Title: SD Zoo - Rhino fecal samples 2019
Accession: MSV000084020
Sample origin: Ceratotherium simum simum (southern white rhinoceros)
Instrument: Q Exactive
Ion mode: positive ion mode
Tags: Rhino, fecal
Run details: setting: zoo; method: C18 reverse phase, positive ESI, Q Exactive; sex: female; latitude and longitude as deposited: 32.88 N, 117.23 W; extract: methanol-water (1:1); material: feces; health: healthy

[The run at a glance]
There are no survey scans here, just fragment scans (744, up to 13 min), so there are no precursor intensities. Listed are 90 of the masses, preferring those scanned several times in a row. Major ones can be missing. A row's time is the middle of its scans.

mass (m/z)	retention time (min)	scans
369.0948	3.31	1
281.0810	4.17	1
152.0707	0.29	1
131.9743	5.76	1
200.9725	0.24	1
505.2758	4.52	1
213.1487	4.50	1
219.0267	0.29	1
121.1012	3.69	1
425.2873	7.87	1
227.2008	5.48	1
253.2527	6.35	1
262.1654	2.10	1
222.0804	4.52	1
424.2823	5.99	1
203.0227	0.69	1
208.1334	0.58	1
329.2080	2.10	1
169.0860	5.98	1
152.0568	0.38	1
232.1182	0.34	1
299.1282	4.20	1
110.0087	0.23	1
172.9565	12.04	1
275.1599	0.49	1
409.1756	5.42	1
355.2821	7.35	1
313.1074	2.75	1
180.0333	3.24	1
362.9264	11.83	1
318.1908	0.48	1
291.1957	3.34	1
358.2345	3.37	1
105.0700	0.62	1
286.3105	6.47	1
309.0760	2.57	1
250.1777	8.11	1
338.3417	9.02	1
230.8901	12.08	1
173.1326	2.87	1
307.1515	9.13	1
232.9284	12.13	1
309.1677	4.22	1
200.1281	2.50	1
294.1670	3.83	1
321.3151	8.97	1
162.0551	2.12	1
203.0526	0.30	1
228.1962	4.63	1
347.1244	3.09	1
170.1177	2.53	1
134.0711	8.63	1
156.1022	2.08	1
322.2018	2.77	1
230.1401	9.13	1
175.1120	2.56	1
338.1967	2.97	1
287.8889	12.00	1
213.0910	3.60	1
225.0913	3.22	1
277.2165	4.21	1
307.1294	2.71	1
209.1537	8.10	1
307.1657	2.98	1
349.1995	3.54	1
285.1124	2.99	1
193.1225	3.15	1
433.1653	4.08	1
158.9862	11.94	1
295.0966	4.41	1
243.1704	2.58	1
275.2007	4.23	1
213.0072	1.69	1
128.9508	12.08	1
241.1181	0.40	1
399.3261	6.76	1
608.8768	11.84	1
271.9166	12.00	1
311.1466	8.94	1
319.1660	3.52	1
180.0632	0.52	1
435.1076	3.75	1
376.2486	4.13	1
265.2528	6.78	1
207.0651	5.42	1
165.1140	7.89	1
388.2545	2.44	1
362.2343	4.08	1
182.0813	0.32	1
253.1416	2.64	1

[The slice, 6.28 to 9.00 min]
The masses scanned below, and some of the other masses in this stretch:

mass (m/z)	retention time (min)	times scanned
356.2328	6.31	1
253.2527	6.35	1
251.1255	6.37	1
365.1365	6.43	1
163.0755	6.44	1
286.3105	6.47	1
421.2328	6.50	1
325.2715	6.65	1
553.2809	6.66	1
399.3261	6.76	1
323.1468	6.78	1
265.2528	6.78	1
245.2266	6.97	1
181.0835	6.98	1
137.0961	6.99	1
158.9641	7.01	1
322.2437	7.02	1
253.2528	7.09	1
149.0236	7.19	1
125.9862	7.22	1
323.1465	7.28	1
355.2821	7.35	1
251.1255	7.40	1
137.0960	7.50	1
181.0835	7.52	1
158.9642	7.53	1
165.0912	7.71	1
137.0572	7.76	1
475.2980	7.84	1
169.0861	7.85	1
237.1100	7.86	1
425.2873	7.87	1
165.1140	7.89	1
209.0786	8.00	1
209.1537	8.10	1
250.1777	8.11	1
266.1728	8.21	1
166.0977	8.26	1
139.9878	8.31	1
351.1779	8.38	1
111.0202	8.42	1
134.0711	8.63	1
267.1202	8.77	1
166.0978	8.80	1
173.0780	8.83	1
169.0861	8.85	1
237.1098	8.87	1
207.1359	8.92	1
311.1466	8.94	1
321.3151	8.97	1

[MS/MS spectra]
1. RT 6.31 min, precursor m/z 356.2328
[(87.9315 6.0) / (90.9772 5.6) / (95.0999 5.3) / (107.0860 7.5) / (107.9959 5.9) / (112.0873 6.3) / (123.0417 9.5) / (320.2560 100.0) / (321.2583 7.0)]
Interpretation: Losses from the precursor: HCl to 320.2560. Fragments with one fitting formula: 112.0873 C5H10N3+, 107.0860 C8H11+.

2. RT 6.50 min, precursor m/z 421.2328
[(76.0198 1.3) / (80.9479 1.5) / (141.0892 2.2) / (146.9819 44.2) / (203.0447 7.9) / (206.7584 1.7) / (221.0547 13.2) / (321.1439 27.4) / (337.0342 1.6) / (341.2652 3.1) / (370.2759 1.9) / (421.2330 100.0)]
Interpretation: C18H39NaO7P+; most likely C18H39O7P as [M+Na]+. No structure assigned. (p = 1.00). Likely class: Organic phosphoric acids and derivatives.
Structure candidates for C18H39O7P [M+Na]+, most likely first: Tri(butoxyethyl)phosphate, CCCCOCCOP(=O)(OCCOCCCC)OCCOCCCC 0.17 | other 0.83
Annotated peaks: 141.0892 C6H14NaO2+ | 146.9819 C2H5NaO4P+ | 203.0447 C6H13NaO4P+ | 221.0547 C6H15NaO5P+ | 321.1439 C12H27NaO6P+ | 421.2330 precursor

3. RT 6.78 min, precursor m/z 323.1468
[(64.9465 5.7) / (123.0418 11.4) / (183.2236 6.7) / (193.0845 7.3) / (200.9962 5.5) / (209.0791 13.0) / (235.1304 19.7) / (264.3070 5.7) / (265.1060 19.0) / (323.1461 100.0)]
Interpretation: C15H24NaO6+; most likely C15H24O6 as [M+Na]+. No structure assigned. (p = 0.96).
Structure candidates for C15H24O6 [M+Na]+, most likely first: C=CCOC1C(C2COC(C)(C)O2)OC2OC(C)(C)OC21 0.06 | C=CCC1(O)C(C2COC(C)(C)O2)OC2OC(C)(C)OC21 0.06 | C=CC1(O)C2OC(C)(C)OC2OC1(C)C1COC(C)(C)O1 0.03 | other 0.85
Annotated peaks: 123.0418 C5H8NaO2+ | 193.0845 C9H14NaO3+ | 209.0791 C9H14NaO4+ | 235.1304 C12H20NaO3+ (loss of C3H4O3) | 265.1060 C12H18NaO5+ (loss of C3H6O) | 323.1461 precursor

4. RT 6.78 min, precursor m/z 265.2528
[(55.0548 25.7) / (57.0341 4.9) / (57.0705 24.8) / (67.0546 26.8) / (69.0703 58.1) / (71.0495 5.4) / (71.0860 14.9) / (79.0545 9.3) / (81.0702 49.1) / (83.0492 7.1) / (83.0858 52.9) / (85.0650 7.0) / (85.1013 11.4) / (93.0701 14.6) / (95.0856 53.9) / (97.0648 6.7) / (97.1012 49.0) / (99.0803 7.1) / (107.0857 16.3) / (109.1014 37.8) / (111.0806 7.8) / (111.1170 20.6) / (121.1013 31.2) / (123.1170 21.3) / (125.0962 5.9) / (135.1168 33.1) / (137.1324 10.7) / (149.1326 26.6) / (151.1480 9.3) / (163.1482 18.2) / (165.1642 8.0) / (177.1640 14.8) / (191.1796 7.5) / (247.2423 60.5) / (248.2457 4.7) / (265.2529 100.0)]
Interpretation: FA 18:1, C18H34O2, [M+H-H2O]+ (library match).
Annotated peaks: 55.0548 C4H7+ | 57.0341 C3H5O+ | 57.0705 C4H9+ | 67.0546 C5H7+ | 69.0703 C5H9+ | 71.0495 C4H7O+ | 71.0860 C5H11+ | 79.0545 C6H7+ | 81.0702 C6H9+ | 83.0858 C6H11+ | 85.0650 C5H9O+ | 85.1013 C6H13+ | 93.0701 C7H9+ | 95.0856 C7H11+ | 97.0648 C6H9O+ | 97.1012 C7H13+ | 99.0803 C6H11O+ | 107.0857 C8H11+ | 109.1014 C8H13+ | 111.0806 C7H11O+ | 111.1170 C8H15+ | 121.1013 C9H13+ | 123.1170 C9H15+ | 125.0962 C8H13O+ | 135.1168 C10H15+ | 137.1324 C10H17+ | 149.1326 C11H17+ | 151.1480 C11H19+ | 163.1482 C12H19+ | 165.1642 C12H21+ | 177.1640 C13H21+ (loss of C5H12O) | 191.1796 C14H23+ (loss of C4H10O) | 247.2423 C18H31+ (loss of H2O) | 265.2529 precursor

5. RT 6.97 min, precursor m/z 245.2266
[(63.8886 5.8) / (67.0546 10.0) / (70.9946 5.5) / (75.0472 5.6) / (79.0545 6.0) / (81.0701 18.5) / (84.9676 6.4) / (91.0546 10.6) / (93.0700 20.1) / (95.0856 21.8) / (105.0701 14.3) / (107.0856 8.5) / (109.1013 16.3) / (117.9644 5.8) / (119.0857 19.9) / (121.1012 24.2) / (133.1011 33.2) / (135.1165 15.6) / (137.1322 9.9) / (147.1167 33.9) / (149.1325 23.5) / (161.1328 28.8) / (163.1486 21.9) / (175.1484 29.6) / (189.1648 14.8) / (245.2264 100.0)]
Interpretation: Composition C18H29+; not identified further. (p = 1.00).
Annotated peaks: 67.0546 C5H7+ | 79.0545 C6H7+ | 81.0701 C6H9+ | 91.0546 C7H7+ | 93.0700 C7H9+ | 95.0856 C7H11+ | 105.0701 C8H9+ | 107.0856 C8H11+ | 109.1013 C8H13+ | 119.0857 C9H11+ | 121.1012 C9H13+ | 133.1011 C10H13+ | 135.1165 C10H15+ | 137.1322 C10H17+ | 147.1167 C11H15+ (loss of C7H14) | 149.1325 C11H17+ (loss of C7H12) | 161.1328 C12H17+ (loss of C6H12) | 163.1486 C12H19+ (loss of C6H10) | 175.1484 C13H19+ (loss of C5H10) | 189.1648 C14H21+ (loss of C4H8) | 245.2264 precursor

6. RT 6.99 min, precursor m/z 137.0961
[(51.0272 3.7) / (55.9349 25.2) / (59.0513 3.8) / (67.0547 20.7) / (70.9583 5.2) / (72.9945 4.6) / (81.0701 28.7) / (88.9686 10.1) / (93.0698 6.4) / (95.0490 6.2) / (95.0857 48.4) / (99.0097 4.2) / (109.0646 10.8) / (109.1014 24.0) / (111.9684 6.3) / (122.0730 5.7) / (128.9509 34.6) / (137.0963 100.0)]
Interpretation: Composition C9H13O+; not identified further. (p = 1.00).
Annotated peaks: 67.0547 C5H7+ (loss of C4H6O) | 81.0701 C6H9+ (loss of C3H4O) | 93.0698 C7H9+ (loss of C2H4O) | 95.0490 C6H7O+ (loss of C3H6) | 95.0857 C7H11+ (loss of C2H2O) | 109.0646 C7H9O+ (loss of C2H4) | 109.1014 C8H13+ (loss of CO) | 122.0730 C8H10O+• | 137.0963 precursor

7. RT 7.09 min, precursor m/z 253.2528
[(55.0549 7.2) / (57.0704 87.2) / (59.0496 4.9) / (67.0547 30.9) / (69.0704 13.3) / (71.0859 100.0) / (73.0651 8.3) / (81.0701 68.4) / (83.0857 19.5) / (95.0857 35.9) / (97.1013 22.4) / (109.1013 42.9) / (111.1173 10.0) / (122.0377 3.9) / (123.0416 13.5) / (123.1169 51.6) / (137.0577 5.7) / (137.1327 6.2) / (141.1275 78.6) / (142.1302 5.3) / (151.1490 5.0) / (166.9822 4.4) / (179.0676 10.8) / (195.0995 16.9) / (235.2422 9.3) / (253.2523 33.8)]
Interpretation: Composition C17H33O+; not identified further. (p = 1.00).
Annotated peaks: 55.0549 C4H7+ | 57.0704 C4H9+ | 59.0496 C3H7O+ | 67.0547 C5H7+ | 69.0704 C5H9+ | 71.0859 C5H11+ | 73.0651 C4H9O+ | 81.0701 C6H9+ | 83.0857 C6H11+ | 95.0857 C7H11+ | 97.1013 C7H13+ | 109.1013 C8H13+ | 111.1173 C8H15+ | 123.1169 C9H15+ | 137.1327 C10H17+ | 141.1275 C9H17O+ | 151.1490 C11H19+ | 235.2422 C17H31+ (loss of H2O) | 253.2523 precursor

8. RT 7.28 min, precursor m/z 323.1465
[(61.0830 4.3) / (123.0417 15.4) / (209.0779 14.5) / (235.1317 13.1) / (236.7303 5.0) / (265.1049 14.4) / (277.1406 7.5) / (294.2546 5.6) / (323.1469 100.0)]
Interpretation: C15H24NaO6+; most likely C15H24O6 as [M+Na]+. No structure assigned. (p = 0.94).
Structure candidates for C15H24O6 [M+Na]+, most likely first: C=CCOC1C(C2COC(C)(C)O2)OC2OC(C)(C)OC21 0.06 | C=CCC1(O)C(C2COC(C)(C)O2)OC2OC(C)(C)OC21 0.06 | C=CC1(O)C2OC(C)(C)OC2OC1(C)C1COC(C)(C)O1 0.03 | other 0.85
Annotated peaks: 123.0417 C5H8NaO2+ | 209.0779 C9H14NaO4+ | 235.1317 C12H20NaO3+ (loss of C3H4O3) | 265.1049 C12H18NaO5+ (loss of C3H6O) | 277.1406 C14H22NaO4+ (loss of CH2O2) | 323.1469 precursor

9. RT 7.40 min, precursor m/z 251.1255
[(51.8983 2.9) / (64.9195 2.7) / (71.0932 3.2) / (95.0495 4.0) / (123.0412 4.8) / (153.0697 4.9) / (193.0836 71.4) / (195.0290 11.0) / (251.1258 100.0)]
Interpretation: Composition C12H20NaO4+; not identified further. (p = 0.94).
Annotated peaks: 95.0495 C6H7O+ | 123.0412 C5H8NaO2+ | 193.0836 C9H14NaO3+ (loss of C3H6O) | 251.1258 precursor

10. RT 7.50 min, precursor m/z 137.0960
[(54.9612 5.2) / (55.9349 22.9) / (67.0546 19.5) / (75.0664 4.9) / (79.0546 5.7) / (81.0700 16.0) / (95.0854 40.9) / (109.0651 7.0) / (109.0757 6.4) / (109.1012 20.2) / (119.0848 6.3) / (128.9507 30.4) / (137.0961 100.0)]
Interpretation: Composition C9H13O+; not identified further. (p = 1.00).
Annotated peaks: 67.0546 C5H7+ (loss of C4H6O) | 79.0546 C6H7+ (loss of C3H6O) | 81.0700 C6H9+ (loss of C3H4O) | 95.0854 C7H11+ (loss of C2H2O) | 109.0651 C7H9O+ (loss of C2H4) | 109.1012 C8H13+ (loss of CO) | 119.0848 C9H11+ (loss of H2O) | 137.0961 precursor

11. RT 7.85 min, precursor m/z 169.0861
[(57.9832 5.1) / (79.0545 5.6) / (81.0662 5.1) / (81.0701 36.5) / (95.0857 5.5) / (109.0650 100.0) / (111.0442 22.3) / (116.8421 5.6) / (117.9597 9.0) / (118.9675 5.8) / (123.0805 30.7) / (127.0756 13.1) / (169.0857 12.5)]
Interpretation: C9H13O3+; most likely C9H12O3 as [M+H]+. No structure assigned. (p = 0.92).
Structure candidates for C9H12O3 [M+H]+, most likely first: 3-methyl-2-(3-oxobutyl)-2H-furan-5-one, CC(=O)CCC1OC(=O)C=C1C 0.40 | 3,5-dimethyl-5-(2-oxopropyl)furan-2-one, CC(=O)CC1(C)C=C(C)C(=O)O1 0.10 | CC(=O)CCC1=C(C)COC1=O (in silico) 0.05 | other 0.45
Annotated peaks: 79.0545 C6H7+ (loss of C3H6O3) | 81.0701 C6H9+ (loss of C3H4O3) | 95.0857 C7H11+ (loss of C2H2O3) | 109.0650 C7H9O+ (loss of C2H4O2) | 111.0442 C6H7O2+ (loss of C3H6O) | 123.0805 C8H11O+ (loss of CH2O2) | 127.0756 C7H11O2+ (loss of C2H2O) | 169.0857 precursor

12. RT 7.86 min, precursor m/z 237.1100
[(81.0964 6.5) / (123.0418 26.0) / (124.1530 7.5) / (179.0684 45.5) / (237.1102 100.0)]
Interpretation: Composition C11H18NaO4+; not identified further. (p = 0.93).
Annotated peaks: 123.0418 C5H8NaO2+ | 179.0684 C8H12NaO3+ (loss of C3H6O) | 237.1102 precursor

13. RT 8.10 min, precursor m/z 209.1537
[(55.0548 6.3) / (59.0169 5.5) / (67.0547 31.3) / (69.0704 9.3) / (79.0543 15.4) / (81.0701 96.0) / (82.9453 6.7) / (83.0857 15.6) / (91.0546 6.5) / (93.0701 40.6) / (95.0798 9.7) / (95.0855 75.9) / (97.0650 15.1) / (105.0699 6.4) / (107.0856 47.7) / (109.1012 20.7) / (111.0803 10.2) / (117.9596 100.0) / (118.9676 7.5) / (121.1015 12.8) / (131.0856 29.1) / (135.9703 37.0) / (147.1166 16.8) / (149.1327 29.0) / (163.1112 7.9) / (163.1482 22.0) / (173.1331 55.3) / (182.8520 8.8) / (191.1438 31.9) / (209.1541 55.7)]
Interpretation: Composition C13H21O2+; not identified further. (p = 1.00).
Annotated peaks: 55.0548 C4H7+ | 67.0547 C5H7+ | 69.0704 C5H9+ | 79.0543 C6H7+ | 81.0701 C6H9+ | 83.0857 C6H11+ | 91.0546 C7H7+ | 93.0701 C7H9+ | 95.0855 C7H11+ | 97.0650 C6H9O+ | 105.0699 C8H9+ | 107.0856 C8H11+ | 109.1012 C8H13+ | 111.0803 C7H11O+ (loss of C6H10O) | 121.1015 C9H13+ (loss of C4H8O2) | 131.0856 C10H11+ | 147.1166 C11H15+ (loss of C2H6O2) | 149.1327 C11H17+ (loss of C2H4O2) | 163.1112 C11H15O+ (loss of C2H6O) | 163.1482 C12H19+ (loss of CH2O2) | 173.1331 C13H17+ (loss of 2 H2O) | 191.1438 C13H19O+ (loss of H2O) | 209.1541 precursor

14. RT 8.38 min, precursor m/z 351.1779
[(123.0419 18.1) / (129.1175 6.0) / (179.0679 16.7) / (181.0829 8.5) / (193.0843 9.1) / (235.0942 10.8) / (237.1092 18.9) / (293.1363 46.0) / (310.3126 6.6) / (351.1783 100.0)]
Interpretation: C17H28NaO6+; most likely C17H28O6 as [M+Na]+. No structure assigned. (p = 0.92).
Structure candidates for C17H28O6 [M+Na]+, most likely first: CC(=O)OC1C2OC(C)(C)OC2CCC12OC(C)(C)OC2(C)C 0.12 | CC(C)C=CC1(O)C(C2COC(C)(C)O2)OC2OC(C)(C)OC21 0.05 | other 0.83
Annotated peaks: 123.0419 C5H8NaO2+ | 179.0679 C8H12NaO3+ | 181.0829 C8H14NaO3+ | 193.0843 C9H14NaO3+ | 235.0942 C11H16NaO4+ | 237.1092 C11H18NaO4+ | 293.1363 C14H22NaO5+ (loss of C3H6O) | 351.1783 precursor

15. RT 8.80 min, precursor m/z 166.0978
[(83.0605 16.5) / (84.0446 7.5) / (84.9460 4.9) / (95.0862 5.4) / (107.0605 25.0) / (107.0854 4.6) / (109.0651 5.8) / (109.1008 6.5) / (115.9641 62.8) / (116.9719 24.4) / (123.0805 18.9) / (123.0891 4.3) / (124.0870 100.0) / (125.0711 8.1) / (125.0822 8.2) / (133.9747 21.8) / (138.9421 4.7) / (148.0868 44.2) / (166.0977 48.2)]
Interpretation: C8H12N3O+; most likely C8H11N3O as [M+H]+. No structure assigned. (p = 0.94).
Annotated peaks: 83.0605 C4H7N2+ (loss of C4H5NO) | 84.0446 C4H6NO+ (loss of C4H6N2) | 95.0862 C7H11+ (loss of CHN3O) | 107.0605 C6H7N2+ (loss of C2H5NO) | 124.0870 C6H10N3+ (loss of C2H2O) | 125.0711 C6H9N2O+ (loss of C2H3N) | 148.0868 C8H10N3+ (loss of H2O) | 166.0977 precursor

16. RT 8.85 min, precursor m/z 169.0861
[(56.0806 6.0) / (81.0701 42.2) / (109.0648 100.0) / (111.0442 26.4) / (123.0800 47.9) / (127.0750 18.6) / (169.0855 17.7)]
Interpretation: C9H13O3+; most likely C9H12O3 as [M+H]+. No structure assigned. (p = 0.96).
Structure candidates for C9H12O3 [M+H]+, most likely first: 3-methyl-2-(3-oxobutyl)-2H-furan-5-one, CC(=O)CCC1OC(=O)C=C1C 0.40 | 3,5-dimethyl-5-(2-oxopropyl)furan-2-one, CC(=O)CC1(C)C=C(C)C(=O)O1 0.10 | CC(=O)CCC1=C(C)COC1=O (in silico) 0.05 | other 0.45
Annotated peaks: 81.0701 C6H9+ (loss of C3H4O3) | 109.0648 C7H9O+ (loss of C2H4O2) | 111.0442 C6H7O2+ (loss of C3H6O) | 123.0800 C8H11O+ (loss of CH2O2) | 127.0750 C7H11O2+ (loss of C2H2O) | 169.0855 precursor

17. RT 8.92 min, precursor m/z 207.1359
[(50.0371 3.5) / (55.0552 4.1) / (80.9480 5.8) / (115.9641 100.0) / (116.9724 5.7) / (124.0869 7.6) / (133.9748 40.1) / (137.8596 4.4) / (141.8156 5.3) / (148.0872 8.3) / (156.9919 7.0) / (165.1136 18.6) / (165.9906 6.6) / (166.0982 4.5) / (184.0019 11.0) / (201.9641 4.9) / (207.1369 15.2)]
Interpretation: Fragments with one fitting formula: 165.1136 C8H13N4+, 148.0872 C8H10N3+, 124.0869 C6H10N3+.

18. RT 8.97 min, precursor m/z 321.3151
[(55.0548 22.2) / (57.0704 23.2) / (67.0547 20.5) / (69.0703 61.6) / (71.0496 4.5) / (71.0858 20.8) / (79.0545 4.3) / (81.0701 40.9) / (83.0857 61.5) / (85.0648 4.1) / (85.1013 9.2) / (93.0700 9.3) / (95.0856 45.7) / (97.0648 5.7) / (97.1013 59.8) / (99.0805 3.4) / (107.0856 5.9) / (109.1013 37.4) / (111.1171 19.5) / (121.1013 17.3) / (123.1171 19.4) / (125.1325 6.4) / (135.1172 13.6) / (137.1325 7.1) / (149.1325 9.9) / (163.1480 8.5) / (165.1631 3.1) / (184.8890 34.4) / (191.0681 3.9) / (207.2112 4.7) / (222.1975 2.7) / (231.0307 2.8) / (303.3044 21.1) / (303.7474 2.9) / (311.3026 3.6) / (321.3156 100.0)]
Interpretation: Composition C22H41O+; not identified further. (p = 1.00). Likely class: Fatty Acyls.
Annotated peaks: 55.0548 C4H7+ | 57.0704 C4H9+ | 67.0547 C5H7+ | 69.0703 C5H9+ | 71.0496 C4H7O+ | 71.0858 C5H11+ | 79.0545 C6H7+ | 81.0701 C6H9+ | 83.0857 C6H11+ | 85.0648 C5H9O+ | 85.1013 C6H13+ | 93.0700 C7H9+ | 95.0856 C7H11+ | 97.0648 C6H9O+ | 97.1013 C7H13+ | 99.0805 C6H11O+ | 107.0856 C8H11+ | 109.1013 C8H13+ | 111.1171 C8H15+ | 121.1013 C9H13+ | 123.1171 C9H15+ | 125.1325 C9H17+ | 135.1172 C10H15+ | 137.1325 C10H17+ | 149.1325 C11H17+ | 163.1480 C12H19+ | 165.1631 C12H21+ | 207.2112 C15H27+ | 303.3044 C22H39+ (loss of H2O) | 321.3156 precursor

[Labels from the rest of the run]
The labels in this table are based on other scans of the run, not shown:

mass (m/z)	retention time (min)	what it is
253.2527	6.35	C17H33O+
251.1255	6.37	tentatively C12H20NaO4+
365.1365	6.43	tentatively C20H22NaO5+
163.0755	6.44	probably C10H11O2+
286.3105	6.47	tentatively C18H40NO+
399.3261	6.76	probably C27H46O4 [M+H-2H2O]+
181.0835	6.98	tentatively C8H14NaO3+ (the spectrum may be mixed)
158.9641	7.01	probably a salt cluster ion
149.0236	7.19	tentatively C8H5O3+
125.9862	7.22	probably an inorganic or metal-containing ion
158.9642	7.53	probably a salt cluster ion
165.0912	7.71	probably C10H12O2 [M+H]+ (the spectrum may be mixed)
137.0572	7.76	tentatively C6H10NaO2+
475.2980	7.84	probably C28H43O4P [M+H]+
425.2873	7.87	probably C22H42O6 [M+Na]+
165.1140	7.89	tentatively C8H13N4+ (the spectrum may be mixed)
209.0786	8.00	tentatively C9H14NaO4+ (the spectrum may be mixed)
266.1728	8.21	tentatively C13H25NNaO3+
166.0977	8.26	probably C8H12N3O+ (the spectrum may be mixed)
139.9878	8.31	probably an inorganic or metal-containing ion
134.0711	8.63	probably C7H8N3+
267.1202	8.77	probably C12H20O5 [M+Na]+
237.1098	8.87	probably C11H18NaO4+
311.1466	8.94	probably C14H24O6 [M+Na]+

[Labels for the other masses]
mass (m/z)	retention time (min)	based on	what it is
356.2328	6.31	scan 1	unlabelled
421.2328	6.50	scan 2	probably C18H39O7P [M+Na]+
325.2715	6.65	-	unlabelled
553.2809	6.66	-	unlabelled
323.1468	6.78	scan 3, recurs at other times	probably C15H24O6 [M+Na]+ (perhaps background, or a peak's tail)
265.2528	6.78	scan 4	putatively FA 18:1, C18H34O2 [M+H-H2O]+
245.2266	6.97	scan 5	C18H29+
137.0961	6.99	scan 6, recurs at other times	C9H13O+ (perhaps background, or a peak's tail)
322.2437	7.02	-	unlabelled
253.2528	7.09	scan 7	C17H33O+
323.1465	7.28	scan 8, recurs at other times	probably C15H24O6 [M+Na]+ (perhaps background, or a peak's tail)
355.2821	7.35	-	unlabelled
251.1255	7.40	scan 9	C12H20NaO4+
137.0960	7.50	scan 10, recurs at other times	C9H13O+ (perhaps background, or a peak's tail)
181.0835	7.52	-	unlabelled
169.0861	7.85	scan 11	probably C9H12O3 [M+H]+
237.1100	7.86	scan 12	C11H18NaO4+
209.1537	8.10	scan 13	C13H21O2+
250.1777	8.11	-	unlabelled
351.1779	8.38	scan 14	probably C17H28O6 [M+Na]+
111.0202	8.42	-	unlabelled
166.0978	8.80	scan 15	probably C8H11N3O [M+H]+
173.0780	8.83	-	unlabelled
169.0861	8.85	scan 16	probably C9H12O3 [M+H]+
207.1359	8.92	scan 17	unlabelled
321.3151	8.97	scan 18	C22H41O+